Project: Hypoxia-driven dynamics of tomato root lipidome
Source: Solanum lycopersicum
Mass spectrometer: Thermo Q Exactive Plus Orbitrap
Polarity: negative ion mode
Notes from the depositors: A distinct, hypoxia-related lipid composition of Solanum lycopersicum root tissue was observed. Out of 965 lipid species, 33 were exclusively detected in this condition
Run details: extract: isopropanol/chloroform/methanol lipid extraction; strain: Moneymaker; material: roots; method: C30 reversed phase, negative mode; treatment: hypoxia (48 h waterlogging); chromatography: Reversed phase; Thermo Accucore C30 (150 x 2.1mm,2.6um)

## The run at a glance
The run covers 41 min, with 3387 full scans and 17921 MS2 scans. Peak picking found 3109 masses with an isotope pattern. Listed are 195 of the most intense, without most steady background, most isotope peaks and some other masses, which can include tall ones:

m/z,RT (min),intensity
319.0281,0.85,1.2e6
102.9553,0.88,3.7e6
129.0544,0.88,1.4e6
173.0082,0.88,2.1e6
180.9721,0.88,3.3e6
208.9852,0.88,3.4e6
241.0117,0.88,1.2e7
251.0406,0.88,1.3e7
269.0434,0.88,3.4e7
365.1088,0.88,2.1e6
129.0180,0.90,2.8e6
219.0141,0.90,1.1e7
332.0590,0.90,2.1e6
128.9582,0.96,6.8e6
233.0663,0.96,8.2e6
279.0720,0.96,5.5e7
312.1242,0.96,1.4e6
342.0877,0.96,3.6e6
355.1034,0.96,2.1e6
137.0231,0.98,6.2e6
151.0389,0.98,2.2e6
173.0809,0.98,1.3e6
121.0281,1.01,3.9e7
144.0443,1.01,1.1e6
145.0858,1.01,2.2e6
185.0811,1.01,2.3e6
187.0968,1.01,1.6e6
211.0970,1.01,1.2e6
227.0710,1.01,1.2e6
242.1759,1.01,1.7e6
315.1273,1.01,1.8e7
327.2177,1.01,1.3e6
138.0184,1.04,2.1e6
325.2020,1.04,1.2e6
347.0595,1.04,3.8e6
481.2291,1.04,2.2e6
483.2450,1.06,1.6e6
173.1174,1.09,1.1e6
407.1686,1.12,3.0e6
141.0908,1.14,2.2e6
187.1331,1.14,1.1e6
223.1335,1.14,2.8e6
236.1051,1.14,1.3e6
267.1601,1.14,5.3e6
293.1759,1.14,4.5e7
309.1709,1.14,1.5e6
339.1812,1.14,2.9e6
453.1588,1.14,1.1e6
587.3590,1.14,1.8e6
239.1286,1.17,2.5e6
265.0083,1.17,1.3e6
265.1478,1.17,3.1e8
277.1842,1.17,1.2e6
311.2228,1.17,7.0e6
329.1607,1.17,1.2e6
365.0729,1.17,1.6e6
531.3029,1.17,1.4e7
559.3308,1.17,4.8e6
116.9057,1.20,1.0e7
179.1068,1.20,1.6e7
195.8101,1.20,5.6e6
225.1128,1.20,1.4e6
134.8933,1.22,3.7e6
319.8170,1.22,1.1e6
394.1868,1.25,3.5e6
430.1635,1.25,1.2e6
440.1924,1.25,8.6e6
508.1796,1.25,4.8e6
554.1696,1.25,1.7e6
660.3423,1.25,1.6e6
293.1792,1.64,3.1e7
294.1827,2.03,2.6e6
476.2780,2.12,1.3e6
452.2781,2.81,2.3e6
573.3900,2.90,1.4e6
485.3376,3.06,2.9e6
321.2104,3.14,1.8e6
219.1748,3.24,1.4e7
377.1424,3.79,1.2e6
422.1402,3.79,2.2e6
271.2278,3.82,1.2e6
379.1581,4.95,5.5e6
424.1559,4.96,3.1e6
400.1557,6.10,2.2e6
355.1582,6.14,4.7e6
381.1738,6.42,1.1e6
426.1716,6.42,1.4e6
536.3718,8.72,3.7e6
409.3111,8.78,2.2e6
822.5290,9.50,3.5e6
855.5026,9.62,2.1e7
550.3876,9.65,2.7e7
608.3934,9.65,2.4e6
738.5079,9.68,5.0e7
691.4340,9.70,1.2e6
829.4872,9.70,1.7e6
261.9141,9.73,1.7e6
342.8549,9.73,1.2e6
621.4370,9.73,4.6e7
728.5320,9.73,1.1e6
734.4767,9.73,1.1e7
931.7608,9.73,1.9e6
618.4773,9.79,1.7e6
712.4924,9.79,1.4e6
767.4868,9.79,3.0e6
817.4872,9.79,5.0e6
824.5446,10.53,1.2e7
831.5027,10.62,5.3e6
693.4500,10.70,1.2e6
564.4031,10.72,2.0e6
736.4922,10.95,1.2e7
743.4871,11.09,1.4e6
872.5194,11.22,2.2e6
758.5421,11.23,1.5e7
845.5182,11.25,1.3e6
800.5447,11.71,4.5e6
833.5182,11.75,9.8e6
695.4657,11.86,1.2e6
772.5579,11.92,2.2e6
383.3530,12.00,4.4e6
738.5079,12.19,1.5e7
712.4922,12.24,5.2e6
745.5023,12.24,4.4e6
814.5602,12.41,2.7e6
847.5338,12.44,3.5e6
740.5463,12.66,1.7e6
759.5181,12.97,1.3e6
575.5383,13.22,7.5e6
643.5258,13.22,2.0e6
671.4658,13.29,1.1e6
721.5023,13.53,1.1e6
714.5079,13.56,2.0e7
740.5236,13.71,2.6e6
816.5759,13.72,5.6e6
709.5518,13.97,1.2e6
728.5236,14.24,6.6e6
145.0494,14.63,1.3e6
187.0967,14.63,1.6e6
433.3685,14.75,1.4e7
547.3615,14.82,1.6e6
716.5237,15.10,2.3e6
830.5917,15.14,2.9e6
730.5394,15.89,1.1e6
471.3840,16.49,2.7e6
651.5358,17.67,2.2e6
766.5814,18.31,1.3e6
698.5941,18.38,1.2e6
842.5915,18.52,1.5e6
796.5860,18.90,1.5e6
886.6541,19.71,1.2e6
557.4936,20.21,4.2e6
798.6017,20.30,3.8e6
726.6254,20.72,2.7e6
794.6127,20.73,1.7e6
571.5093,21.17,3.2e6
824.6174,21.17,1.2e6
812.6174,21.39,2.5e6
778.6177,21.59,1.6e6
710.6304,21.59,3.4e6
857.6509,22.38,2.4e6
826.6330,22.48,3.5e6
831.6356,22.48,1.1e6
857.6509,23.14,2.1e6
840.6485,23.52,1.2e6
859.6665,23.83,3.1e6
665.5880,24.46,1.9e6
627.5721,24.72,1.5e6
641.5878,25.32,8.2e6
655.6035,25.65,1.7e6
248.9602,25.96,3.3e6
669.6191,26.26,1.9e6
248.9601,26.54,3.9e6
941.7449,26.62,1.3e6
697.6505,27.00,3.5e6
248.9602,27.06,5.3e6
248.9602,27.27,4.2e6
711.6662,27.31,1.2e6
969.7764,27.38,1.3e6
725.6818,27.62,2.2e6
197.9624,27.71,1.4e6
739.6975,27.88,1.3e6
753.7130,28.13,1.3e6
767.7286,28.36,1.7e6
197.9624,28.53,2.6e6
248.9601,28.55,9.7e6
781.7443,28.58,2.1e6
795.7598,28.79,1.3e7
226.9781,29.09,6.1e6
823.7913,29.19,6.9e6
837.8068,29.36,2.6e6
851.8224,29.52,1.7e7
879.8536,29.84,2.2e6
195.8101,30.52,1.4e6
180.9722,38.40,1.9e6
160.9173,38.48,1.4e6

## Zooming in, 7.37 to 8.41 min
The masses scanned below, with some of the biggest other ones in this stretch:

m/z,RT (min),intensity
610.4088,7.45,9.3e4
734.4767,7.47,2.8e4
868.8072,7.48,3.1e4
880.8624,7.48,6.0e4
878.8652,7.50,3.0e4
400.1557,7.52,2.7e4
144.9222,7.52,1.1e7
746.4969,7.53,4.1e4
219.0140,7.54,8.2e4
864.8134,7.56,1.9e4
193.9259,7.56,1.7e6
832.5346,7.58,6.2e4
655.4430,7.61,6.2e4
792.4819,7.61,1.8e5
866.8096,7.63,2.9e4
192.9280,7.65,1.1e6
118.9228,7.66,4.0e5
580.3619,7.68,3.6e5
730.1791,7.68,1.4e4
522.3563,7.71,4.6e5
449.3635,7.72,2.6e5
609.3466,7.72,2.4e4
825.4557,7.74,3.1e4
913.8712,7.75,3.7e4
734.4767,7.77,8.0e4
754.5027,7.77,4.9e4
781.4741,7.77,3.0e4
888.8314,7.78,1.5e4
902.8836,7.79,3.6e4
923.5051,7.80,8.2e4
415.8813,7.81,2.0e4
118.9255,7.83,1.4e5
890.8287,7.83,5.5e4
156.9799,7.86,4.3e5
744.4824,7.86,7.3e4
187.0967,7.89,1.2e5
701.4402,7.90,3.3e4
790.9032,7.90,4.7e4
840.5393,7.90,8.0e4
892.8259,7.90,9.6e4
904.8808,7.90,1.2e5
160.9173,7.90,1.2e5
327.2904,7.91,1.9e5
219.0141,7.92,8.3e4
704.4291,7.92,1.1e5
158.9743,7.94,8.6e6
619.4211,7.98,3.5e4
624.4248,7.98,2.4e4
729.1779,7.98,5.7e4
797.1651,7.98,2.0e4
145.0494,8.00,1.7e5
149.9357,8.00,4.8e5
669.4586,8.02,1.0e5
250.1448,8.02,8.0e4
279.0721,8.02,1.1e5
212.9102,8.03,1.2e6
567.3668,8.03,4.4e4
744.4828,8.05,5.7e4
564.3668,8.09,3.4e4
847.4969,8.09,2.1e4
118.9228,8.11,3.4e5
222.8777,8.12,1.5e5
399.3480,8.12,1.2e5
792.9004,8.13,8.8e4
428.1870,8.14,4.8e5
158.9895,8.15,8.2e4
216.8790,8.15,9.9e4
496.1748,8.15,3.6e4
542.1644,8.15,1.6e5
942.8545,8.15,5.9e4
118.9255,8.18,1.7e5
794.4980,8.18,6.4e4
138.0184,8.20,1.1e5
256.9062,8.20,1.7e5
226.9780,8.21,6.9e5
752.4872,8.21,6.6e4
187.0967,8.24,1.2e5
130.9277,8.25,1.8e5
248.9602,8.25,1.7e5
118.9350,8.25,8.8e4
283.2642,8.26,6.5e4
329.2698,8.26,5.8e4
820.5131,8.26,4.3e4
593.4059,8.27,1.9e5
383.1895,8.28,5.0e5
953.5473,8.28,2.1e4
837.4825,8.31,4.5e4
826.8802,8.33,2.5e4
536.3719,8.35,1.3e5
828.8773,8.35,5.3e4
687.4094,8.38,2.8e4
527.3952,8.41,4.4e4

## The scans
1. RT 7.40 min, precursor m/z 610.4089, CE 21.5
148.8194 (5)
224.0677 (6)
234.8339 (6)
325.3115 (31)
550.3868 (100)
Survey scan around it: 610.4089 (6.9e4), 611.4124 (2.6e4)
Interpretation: Fragments are those of a lysophosphatidylcholine. Mass fits LPC 21:0, C29H60NO7P, as [M+HCOO]-.
Assigned peaks:
  550.3868 = C28H57NO7P-
  325.3115 = C21H41O2-

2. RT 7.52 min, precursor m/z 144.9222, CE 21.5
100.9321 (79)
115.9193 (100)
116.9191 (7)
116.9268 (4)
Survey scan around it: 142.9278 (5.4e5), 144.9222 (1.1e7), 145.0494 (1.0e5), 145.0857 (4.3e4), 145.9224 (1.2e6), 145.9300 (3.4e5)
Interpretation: Reads as inorganic or metal-containing ion. Estimated probability 0.80.

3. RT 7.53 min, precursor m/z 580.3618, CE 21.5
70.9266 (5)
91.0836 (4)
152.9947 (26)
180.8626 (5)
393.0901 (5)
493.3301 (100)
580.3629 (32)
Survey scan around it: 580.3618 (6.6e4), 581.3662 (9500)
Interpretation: Probably PS O-22:0, C28H56NO9P, as [M-H]-. Estimated probability 0.72.
Assigned peaks:
  580.3629 = C28H55NO9P- (precursor)
  493.3301 = C25H50O7P-
  152.9947 = C3H6O5P-

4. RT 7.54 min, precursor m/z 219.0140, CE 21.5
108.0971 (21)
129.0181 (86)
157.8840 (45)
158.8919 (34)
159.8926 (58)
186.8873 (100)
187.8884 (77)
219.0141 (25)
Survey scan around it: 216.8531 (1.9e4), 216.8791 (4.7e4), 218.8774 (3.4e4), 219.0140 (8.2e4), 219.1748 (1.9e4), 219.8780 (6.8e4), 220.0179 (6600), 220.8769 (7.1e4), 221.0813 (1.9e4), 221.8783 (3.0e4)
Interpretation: Reads as inorganic or metal-containing ion. Estimated probability 0.80.

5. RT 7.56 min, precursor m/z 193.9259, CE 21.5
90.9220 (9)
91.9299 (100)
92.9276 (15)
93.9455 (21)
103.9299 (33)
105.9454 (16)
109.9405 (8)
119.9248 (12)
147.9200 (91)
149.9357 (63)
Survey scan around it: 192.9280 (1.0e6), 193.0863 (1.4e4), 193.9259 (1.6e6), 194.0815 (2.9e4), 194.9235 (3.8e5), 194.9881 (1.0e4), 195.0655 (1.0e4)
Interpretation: Reads as inorganic or metal-containing ion. Estimated probability 0.80.

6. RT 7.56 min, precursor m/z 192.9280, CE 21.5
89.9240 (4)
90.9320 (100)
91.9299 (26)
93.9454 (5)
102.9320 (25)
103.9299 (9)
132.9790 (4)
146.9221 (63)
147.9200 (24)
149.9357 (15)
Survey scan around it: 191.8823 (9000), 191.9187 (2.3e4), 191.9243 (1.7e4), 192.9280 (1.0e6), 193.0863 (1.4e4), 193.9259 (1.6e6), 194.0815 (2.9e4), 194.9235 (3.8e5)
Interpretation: Reads as inorganic or metal-containing ion. Estimated probability 0.80.

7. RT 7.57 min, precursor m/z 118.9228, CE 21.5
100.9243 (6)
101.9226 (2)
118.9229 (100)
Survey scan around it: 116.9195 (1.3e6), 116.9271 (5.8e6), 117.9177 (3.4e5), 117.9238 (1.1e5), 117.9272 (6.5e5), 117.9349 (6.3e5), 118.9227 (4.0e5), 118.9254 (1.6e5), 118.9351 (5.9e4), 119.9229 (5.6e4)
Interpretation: Reads as inorganic or metal-containing ion. This scan alone may not settle the call. Estimated probability 0.78.

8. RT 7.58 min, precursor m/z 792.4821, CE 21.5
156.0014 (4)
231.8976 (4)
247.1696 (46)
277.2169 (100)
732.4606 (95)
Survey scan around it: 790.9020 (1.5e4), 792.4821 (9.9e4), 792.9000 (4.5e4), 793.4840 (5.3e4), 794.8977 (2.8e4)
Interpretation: Lipid: PC 16:4_18:3 (C42H70NO8P, [M+HCOO]-).
Assigned peaks:
  732.4606 = C41H67NO8P-
  277.2169 = C18H29O2-
  247.1696 = C16H23O2-

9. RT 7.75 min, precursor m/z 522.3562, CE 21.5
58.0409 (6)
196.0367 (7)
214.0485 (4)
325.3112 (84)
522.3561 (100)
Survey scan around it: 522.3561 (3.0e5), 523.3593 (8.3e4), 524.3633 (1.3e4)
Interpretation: [M-H]- of LPE 21:0, C26H54NO7P (rule-based lipid annotation).
Assigned peaks:
  522.3561 = C26H53NO7P- (precursor)
  325.3112 = C21H41O2-
  214.0485 = C5H13NO6P-

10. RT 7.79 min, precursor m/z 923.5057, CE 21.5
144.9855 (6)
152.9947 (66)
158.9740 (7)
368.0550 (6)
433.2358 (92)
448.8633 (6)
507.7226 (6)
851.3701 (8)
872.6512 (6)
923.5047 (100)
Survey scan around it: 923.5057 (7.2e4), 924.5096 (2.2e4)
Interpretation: [M-H]- of C45H82O15P2: DLCL 36:4, CCCCCC=CC=CCCCCCCCCC(=O)OCC(O)COP(=O)(O)OCC(O)COP(=O)(O)OCC(O)COC(=O)CCCCCCCCC=CC=CCCCCC, or an isomer much like it. Estimated probability 0.92. Likely class: Glycerophospholipids. This scan alone may not settle the call.
Structure candidates for C45H82O15P2 [M-H]-, most likely first:
  0.38 DLCL 36:4, CCCCCC=CC=CCCCCCCCCC(=O)OCC(O)COP(=O)(O)OCC(O)COP(=O)(O)OCC(O)COC(=O)CCCCCCCCC=CC=CCCCCC
  0.62 not listed
Assigned peaks:
  923.5047 = C45H81O15P2- (precursor)
  433.2358 = C21H38O7P-
  152.9947 = C3H6O5P-

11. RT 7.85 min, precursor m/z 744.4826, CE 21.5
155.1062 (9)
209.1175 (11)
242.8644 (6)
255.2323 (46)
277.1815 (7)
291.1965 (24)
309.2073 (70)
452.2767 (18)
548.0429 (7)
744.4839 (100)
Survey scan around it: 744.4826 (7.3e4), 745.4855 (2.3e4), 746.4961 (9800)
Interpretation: Composition C39H71NO10P-; not identified further. Estimated probability 0.98. Likely class: Glycerophospholipids.
Assigned peaks:
  744.4839 = C39H71NO10P- (precursor)
  452.2767 = C21H43NO7P-
  309.2073 = C18H29O4-
  291.1965 = C18H27O3-
  277.1815 = C17H25O3-
  255.2323 = C16H31O2-
  209.1175 = C12H17O3-

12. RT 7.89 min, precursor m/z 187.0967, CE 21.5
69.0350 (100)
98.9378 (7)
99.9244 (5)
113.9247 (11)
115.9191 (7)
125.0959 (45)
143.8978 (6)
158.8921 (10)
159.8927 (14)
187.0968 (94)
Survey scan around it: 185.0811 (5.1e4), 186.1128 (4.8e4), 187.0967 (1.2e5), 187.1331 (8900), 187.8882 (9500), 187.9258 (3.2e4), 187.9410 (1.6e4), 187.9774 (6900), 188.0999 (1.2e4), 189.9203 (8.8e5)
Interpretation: Reads as inorganic or metal-containing ion. This scan alone may not settle the call. Estimated probability 0.78.

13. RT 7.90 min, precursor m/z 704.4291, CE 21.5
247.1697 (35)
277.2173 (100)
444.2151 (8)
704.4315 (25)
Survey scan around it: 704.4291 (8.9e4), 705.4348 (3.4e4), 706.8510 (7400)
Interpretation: Level 3: PE 16:4_18:3 | C39H64NO8P | [M-H]-.
Assigned peaks:
  704.4315 = C39H63NO8P- (precursor)
  444.2151 = C21H35NO7P-
  277.2173 = C18H29O2-
  247.1697 = C16H23O2-

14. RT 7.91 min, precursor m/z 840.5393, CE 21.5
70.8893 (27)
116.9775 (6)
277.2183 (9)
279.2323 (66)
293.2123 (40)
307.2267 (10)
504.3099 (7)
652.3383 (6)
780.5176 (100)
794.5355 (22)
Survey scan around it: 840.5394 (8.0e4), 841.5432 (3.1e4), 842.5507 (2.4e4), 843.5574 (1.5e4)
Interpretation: Composition C45H79NO11P-; not identified further. Estimated probability 0.99. Likely class: Glycerophospholipids.
Assigned peaks:
  794.5355 = C44H77NO9P-
  780.5176 = C43H75NO9P-
  504.3099 = C25H47NO7P-
  307.2267 = C19H31O3-
  293.2123 = C18H29O3-
  279.2323 = C18H31O2-

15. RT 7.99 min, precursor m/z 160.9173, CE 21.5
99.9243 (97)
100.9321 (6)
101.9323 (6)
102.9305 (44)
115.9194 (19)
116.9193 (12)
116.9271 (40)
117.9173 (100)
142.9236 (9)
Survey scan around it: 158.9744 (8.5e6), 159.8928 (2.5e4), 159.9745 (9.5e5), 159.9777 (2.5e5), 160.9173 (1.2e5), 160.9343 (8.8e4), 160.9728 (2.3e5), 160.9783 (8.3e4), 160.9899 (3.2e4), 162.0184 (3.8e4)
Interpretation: Reads as inorganic or metal-containing ion. Estimated probability 0.80. The spectrum may be mixed.

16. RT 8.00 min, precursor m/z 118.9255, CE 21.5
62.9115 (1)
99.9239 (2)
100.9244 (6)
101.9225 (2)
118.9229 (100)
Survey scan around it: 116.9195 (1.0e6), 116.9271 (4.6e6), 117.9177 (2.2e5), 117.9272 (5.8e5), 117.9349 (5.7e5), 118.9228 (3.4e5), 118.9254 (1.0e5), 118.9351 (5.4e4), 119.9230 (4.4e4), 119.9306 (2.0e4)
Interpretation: Reads as inorganic or metal-containing ion. Estimated probability 0.80.

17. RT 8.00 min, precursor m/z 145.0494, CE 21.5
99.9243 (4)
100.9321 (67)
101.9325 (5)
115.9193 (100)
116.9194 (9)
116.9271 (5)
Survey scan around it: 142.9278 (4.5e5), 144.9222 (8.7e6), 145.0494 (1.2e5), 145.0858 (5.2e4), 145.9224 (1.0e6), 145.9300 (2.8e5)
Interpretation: Reads as inorganic or metal-containing ion. Estimated probability 0.80. The spectrum may be mixed.

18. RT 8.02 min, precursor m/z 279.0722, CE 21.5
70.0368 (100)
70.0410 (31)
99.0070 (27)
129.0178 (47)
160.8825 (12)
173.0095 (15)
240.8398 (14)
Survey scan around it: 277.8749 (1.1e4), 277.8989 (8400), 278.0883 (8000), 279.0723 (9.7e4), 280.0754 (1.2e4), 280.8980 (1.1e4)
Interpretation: Composition C10H15O9-; not identified further. This scan alone may not settle the call. Some main peaks are unassigned, so the spectrum may be mixed.

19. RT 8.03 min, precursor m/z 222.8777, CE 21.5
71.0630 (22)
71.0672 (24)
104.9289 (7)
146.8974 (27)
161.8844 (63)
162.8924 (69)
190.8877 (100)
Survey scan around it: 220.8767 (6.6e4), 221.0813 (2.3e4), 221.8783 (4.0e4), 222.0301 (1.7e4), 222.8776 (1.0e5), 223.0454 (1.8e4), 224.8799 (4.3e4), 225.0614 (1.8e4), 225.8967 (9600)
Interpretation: Reads as inorganic or metal-containing ion. Estimated probability 0.80.

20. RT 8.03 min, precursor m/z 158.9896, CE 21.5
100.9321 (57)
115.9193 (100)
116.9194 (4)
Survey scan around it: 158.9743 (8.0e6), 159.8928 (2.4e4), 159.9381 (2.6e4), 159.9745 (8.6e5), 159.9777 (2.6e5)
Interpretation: Reads as inorganic or metal-containing ion. Estimated probability 0.80. The spectrum may be mixed.

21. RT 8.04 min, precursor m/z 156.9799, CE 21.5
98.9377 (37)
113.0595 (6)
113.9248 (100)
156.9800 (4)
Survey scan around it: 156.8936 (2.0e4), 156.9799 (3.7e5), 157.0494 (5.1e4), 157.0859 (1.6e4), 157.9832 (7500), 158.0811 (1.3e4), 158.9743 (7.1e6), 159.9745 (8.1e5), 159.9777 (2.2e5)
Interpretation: Reads as inorganic or metal-containing ion. Estimated probability 0.80.

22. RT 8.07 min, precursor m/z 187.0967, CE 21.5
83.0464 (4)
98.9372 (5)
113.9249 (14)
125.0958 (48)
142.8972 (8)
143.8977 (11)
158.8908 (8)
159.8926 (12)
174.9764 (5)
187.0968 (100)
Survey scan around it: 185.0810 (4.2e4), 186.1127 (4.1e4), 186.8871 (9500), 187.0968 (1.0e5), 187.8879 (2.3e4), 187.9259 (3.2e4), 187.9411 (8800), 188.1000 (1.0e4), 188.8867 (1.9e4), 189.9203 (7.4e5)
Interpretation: Reads as inorganic or metal-containing ion. This scan alone may not settle the call. Estimated probability 0.78.

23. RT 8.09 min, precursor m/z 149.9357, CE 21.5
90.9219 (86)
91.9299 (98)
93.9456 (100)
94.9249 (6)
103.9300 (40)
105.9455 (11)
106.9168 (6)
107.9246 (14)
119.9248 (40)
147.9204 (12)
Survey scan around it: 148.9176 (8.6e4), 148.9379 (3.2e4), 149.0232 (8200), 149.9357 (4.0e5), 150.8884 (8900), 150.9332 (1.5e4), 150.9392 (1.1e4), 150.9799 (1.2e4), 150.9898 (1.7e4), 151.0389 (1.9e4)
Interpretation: Reads as inorganic or metal-containing ion. Estimated probability 0.80.

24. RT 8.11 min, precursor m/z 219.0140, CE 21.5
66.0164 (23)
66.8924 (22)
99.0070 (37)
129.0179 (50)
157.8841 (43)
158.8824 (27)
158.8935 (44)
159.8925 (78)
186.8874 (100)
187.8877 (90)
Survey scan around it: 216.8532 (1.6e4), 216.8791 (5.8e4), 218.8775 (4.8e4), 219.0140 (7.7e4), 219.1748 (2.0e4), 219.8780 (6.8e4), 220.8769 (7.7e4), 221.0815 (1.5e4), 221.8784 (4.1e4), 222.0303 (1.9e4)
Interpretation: Reads as inorganic or metal-containing ion. Estimated probability 0.80.

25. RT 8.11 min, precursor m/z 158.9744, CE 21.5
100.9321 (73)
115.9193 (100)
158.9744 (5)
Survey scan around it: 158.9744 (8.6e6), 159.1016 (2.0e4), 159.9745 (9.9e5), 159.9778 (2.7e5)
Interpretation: Reads as inorganic or metal-containing ion. Estimated probability 0.80.

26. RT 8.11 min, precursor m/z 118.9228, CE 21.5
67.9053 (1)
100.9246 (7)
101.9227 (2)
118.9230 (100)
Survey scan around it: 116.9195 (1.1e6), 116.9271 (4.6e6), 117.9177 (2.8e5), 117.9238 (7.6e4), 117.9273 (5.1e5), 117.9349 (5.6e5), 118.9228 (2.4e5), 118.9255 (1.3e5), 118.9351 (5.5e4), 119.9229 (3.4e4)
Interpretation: Reads as inorganic or metal-containing ion. This scan alone may not settle the call. Estimated probability 0.78.

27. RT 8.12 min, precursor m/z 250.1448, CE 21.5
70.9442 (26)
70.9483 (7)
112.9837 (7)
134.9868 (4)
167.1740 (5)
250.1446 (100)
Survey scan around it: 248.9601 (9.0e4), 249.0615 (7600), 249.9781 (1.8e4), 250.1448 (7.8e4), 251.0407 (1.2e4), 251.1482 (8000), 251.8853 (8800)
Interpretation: Reads as inorganic or metal-containing ion. This scan alone may not settle the call. Estimated probability 0.78.

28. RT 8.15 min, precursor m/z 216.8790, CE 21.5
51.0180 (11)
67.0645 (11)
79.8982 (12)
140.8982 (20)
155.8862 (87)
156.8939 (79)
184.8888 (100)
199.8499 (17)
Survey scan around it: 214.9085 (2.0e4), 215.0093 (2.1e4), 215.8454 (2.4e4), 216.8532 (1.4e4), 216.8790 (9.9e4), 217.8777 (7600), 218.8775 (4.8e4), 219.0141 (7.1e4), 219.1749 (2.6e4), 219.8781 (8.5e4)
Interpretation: Reads as inorganic or metal-containing ion. Estimated probability 0.80.

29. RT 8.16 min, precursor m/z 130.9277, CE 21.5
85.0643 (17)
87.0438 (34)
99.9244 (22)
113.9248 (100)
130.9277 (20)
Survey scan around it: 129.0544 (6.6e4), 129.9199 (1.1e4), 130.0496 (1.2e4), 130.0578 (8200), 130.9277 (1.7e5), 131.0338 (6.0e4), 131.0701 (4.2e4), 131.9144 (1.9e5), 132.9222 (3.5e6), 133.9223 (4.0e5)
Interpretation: Reads as inorganic or metal-containing ion. Estimated probability 0.80.

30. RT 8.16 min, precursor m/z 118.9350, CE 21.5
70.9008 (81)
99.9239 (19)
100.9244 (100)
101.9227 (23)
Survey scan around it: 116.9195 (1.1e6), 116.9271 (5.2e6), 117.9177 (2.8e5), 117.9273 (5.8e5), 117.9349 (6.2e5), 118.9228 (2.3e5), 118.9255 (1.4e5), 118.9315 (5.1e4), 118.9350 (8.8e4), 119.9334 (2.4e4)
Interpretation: Reads as inorganic or metal-containing ion. This scan alone may not settle the call. Estimated probability 0.78. The spectrum may be mixed.

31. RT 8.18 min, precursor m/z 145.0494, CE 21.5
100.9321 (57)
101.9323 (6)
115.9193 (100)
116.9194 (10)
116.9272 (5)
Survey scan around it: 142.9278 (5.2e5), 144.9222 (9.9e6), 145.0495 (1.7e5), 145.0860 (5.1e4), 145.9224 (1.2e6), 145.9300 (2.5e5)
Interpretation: Reads as inorganic or metal-containing ion. Estimated probability 0.80. The spectrum may be mixed.

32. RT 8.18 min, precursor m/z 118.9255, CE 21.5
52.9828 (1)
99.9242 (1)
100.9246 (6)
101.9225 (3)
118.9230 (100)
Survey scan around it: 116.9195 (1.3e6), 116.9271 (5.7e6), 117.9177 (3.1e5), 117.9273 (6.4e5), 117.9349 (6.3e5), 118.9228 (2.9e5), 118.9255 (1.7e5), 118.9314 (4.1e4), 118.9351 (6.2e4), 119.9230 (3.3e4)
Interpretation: Reads as inorganic or metal-containing ion. Estimated probability 0.80. The spectrum may be mixed.

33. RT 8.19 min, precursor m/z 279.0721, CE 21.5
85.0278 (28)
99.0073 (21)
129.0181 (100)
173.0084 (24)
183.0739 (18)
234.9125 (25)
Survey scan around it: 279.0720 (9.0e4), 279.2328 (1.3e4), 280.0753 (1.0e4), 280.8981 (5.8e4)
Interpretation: Composition C10H15O9-; not identified further.

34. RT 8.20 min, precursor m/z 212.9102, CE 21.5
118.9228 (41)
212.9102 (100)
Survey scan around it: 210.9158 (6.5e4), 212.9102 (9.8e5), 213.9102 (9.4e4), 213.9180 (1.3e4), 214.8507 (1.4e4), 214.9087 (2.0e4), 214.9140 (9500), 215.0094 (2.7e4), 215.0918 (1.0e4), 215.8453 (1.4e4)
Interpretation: Reads as inorganic or metal-containing ion. Estimated probability 0.80.

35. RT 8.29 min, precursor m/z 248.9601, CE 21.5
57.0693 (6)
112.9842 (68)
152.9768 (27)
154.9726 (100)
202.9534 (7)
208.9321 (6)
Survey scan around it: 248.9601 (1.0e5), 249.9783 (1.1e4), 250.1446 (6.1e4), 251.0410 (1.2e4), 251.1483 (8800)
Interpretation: Reads as inorganic or metal-containing ion. Estimated probability 0.80.

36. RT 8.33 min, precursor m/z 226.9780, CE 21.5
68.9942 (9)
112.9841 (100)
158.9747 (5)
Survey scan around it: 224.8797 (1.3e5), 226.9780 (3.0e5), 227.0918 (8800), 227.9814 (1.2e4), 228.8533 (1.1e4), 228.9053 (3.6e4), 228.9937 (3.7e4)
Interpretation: Reads as inorganic or metal-containing ion. This scan alone may not settle the call. Estimated probability 0.78.

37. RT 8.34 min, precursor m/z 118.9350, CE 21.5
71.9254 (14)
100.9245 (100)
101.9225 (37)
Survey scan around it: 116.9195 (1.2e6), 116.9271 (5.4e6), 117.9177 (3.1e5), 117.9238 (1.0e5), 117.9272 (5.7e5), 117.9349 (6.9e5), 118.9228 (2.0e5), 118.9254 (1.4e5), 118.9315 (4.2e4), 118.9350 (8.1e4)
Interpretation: Reads as inorganic or metal-containing ion. This scan alone may not settle the call. Estimated probability 0.78. The spectrum may be mixed.

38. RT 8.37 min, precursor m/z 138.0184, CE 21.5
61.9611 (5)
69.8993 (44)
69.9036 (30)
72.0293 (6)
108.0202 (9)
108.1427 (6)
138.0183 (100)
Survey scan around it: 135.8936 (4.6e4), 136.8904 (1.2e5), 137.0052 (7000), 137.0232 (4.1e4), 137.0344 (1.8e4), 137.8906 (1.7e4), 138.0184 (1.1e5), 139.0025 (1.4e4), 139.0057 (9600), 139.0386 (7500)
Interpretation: Reads as inorganic or metal-containing ion. Estimated probability 0.80.

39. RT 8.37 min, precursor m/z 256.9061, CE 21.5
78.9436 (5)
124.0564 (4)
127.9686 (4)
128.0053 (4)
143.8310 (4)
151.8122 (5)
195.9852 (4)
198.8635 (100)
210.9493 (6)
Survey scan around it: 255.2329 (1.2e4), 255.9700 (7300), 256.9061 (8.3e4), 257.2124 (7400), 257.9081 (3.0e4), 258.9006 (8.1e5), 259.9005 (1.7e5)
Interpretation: Reads as inorganic or metal-containing ion. Estimated probability 0.65.

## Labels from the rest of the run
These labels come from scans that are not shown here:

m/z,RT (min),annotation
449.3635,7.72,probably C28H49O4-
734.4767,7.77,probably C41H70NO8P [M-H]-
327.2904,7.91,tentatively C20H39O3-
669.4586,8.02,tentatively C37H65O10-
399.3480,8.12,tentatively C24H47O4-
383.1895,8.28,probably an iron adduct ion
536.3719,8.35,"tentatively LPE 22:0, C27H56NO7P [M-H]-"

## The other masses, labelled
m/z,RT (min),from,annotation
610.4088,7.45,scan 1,"LPC 21:0, C29H60NO7P [M+HCOO]-"
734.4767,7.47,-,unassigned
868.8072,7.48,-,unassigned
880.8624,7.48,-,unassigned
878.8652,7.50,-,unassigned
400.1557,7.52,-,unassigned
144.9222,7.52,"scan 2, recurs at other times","probably an inorganic or metal-containing ion (perhaps background, or a peak's tail)"
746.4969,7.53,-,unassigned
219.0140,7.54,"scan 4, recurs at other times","probably an inorganic or metal-containing ion (perhaps background, or a peak's tail)"
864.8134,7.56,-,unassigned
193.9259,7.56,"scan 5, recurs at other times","probably an inorganic or metal-containing ion (perhaps background, or a peak's tail)"
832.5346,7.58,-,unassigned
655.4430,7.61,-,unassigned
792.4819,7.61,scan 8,"PC 16:4_18:3, C42H70NO8P [M+HCOO]-"
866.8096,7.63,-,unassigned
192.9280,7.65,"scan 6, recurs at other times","probably an inorganic or metal-containing ion (perhaps background, or a peak's tail)"
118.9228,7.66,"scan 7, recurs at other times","probably an inorganic or metal-containing ion (perhaps background, or a peak's tail)"
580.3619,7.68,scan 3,"likely PS O-22:0, C28H56NO9P [M-H]-"
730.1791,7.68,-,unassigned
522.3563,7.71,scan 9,"LPE 21:0, C26H54NO7P [M-H]-"
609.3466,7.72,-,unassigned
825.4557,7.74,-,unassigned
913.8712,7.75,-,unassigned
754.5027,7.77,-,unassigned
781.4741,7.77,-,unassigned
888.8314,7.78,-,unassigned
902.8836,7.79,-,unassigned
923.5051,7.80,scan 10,"likely DLCL 36:4 or an isomer, C45H82O15P2 [M-H]-"
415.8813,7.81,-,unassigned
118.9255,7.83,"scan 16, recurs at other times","probably an inorganic or metal-containing ion (perhaps background, or a peak's tail)"
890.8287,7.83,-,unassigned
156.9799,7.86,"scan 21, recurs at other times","probably an inorganic or metal-containing ion (perhaps background, or a peak's tail)"
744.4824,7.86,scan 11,C39H71NO10P-
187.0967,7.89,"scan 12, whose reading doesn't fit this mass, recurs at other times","unassigned (perhaps background, or a peak's tail)"
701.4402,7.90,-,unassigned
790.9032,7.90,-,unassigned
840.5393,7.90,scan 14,C45H79NO11P-
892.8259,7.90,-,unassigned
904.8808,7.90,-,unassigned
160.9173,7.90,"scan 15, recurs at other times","probably an inorganic or metal-containing ion (perhaps background, or a peak's tail)"
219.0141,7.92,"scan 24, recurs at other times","probably an inorganic or metal-containing ion (perhaps background, or a peak's tail)"
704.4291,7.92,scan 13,"PE 16:4_18:3, C39H64NO8P [M-H]-"
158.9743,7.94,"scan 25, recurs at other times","probably an inorganic or metal-containing ion (perhaps background, or a peak's tail)"
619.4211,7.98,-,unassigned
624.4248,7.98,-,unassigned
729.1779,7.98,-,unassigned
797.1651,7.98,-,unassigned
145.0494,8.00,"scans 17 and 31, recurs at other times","probably an inorganic or metal-containing ion (perhaps background, or a peak's tail)"
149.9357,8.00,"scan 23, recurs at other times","probably an inorganic or metal-containing ion (perhaps background, or a peak's tail)"
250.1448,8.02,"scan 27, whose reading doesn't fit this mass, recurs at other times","unassigned (perhaps background, or a peak's tail)"
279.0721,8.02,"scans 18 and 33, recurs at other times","probably C10H15O9- (the spectrum may be mixed) (perhaps background, or a peak's tail)"
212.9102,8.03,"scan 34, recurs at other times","probably an inorganic or metal-containing ion (perhaps background, or a peak's tail)"
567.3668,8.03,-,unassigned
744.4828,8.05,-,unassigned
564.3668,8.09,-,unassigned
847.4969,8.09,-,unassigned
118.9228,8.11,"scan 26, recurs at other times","probably an inorganic or metal-containing ion (perhaps background, or a peak's tail)"
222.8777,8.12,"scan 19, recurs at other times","probably an inorganic or metal-containing ion (perhaps background, or a peak's tail)"
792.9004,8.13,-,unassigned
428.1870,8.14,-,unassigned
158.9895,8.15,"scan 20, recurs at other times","probably an inorganic or metal-containing ion (perhaps background, or a peak's tail)"
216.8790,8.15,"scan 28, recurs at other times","probably an inorganic or metal-containing ion (perhaps background, or a peak's tail)"
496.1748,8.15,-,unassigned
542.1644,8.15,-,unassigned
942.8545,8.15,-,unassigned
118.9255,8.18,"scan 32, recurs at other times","probably an inorganic or metal-containing ion (perhaps background, or a peak's tail)"
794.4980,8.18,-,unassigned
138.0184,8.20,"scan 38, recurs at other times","probably an inorganic or metal-containing ion (perhaps background, or a peak's tail)"
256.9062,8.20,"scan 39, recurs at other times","probably an inorganic or metal-containing ion (perhaps background, or a peak's tail)"
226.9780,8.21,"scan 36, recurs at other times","probably an inorganic or metal-containing ion (perhaps background, or a peak's tail)"
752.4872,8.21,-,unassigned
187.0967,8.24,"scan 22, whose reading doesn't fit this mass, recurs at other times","unassigned (perhaps background, or a peak's tail)"
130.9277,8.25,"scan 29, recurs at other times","probably an inorganic or metal-containing ion (perhaps background, or a peak's tail)"
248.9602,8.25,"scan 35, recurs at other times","probably an inorganic or metal-containing ion (perhaps background, or a peak's tail)"
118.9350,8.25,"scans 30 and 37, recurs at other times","probably an inorganic or metal-containing ion (perhaps background, or a peak's tail)"
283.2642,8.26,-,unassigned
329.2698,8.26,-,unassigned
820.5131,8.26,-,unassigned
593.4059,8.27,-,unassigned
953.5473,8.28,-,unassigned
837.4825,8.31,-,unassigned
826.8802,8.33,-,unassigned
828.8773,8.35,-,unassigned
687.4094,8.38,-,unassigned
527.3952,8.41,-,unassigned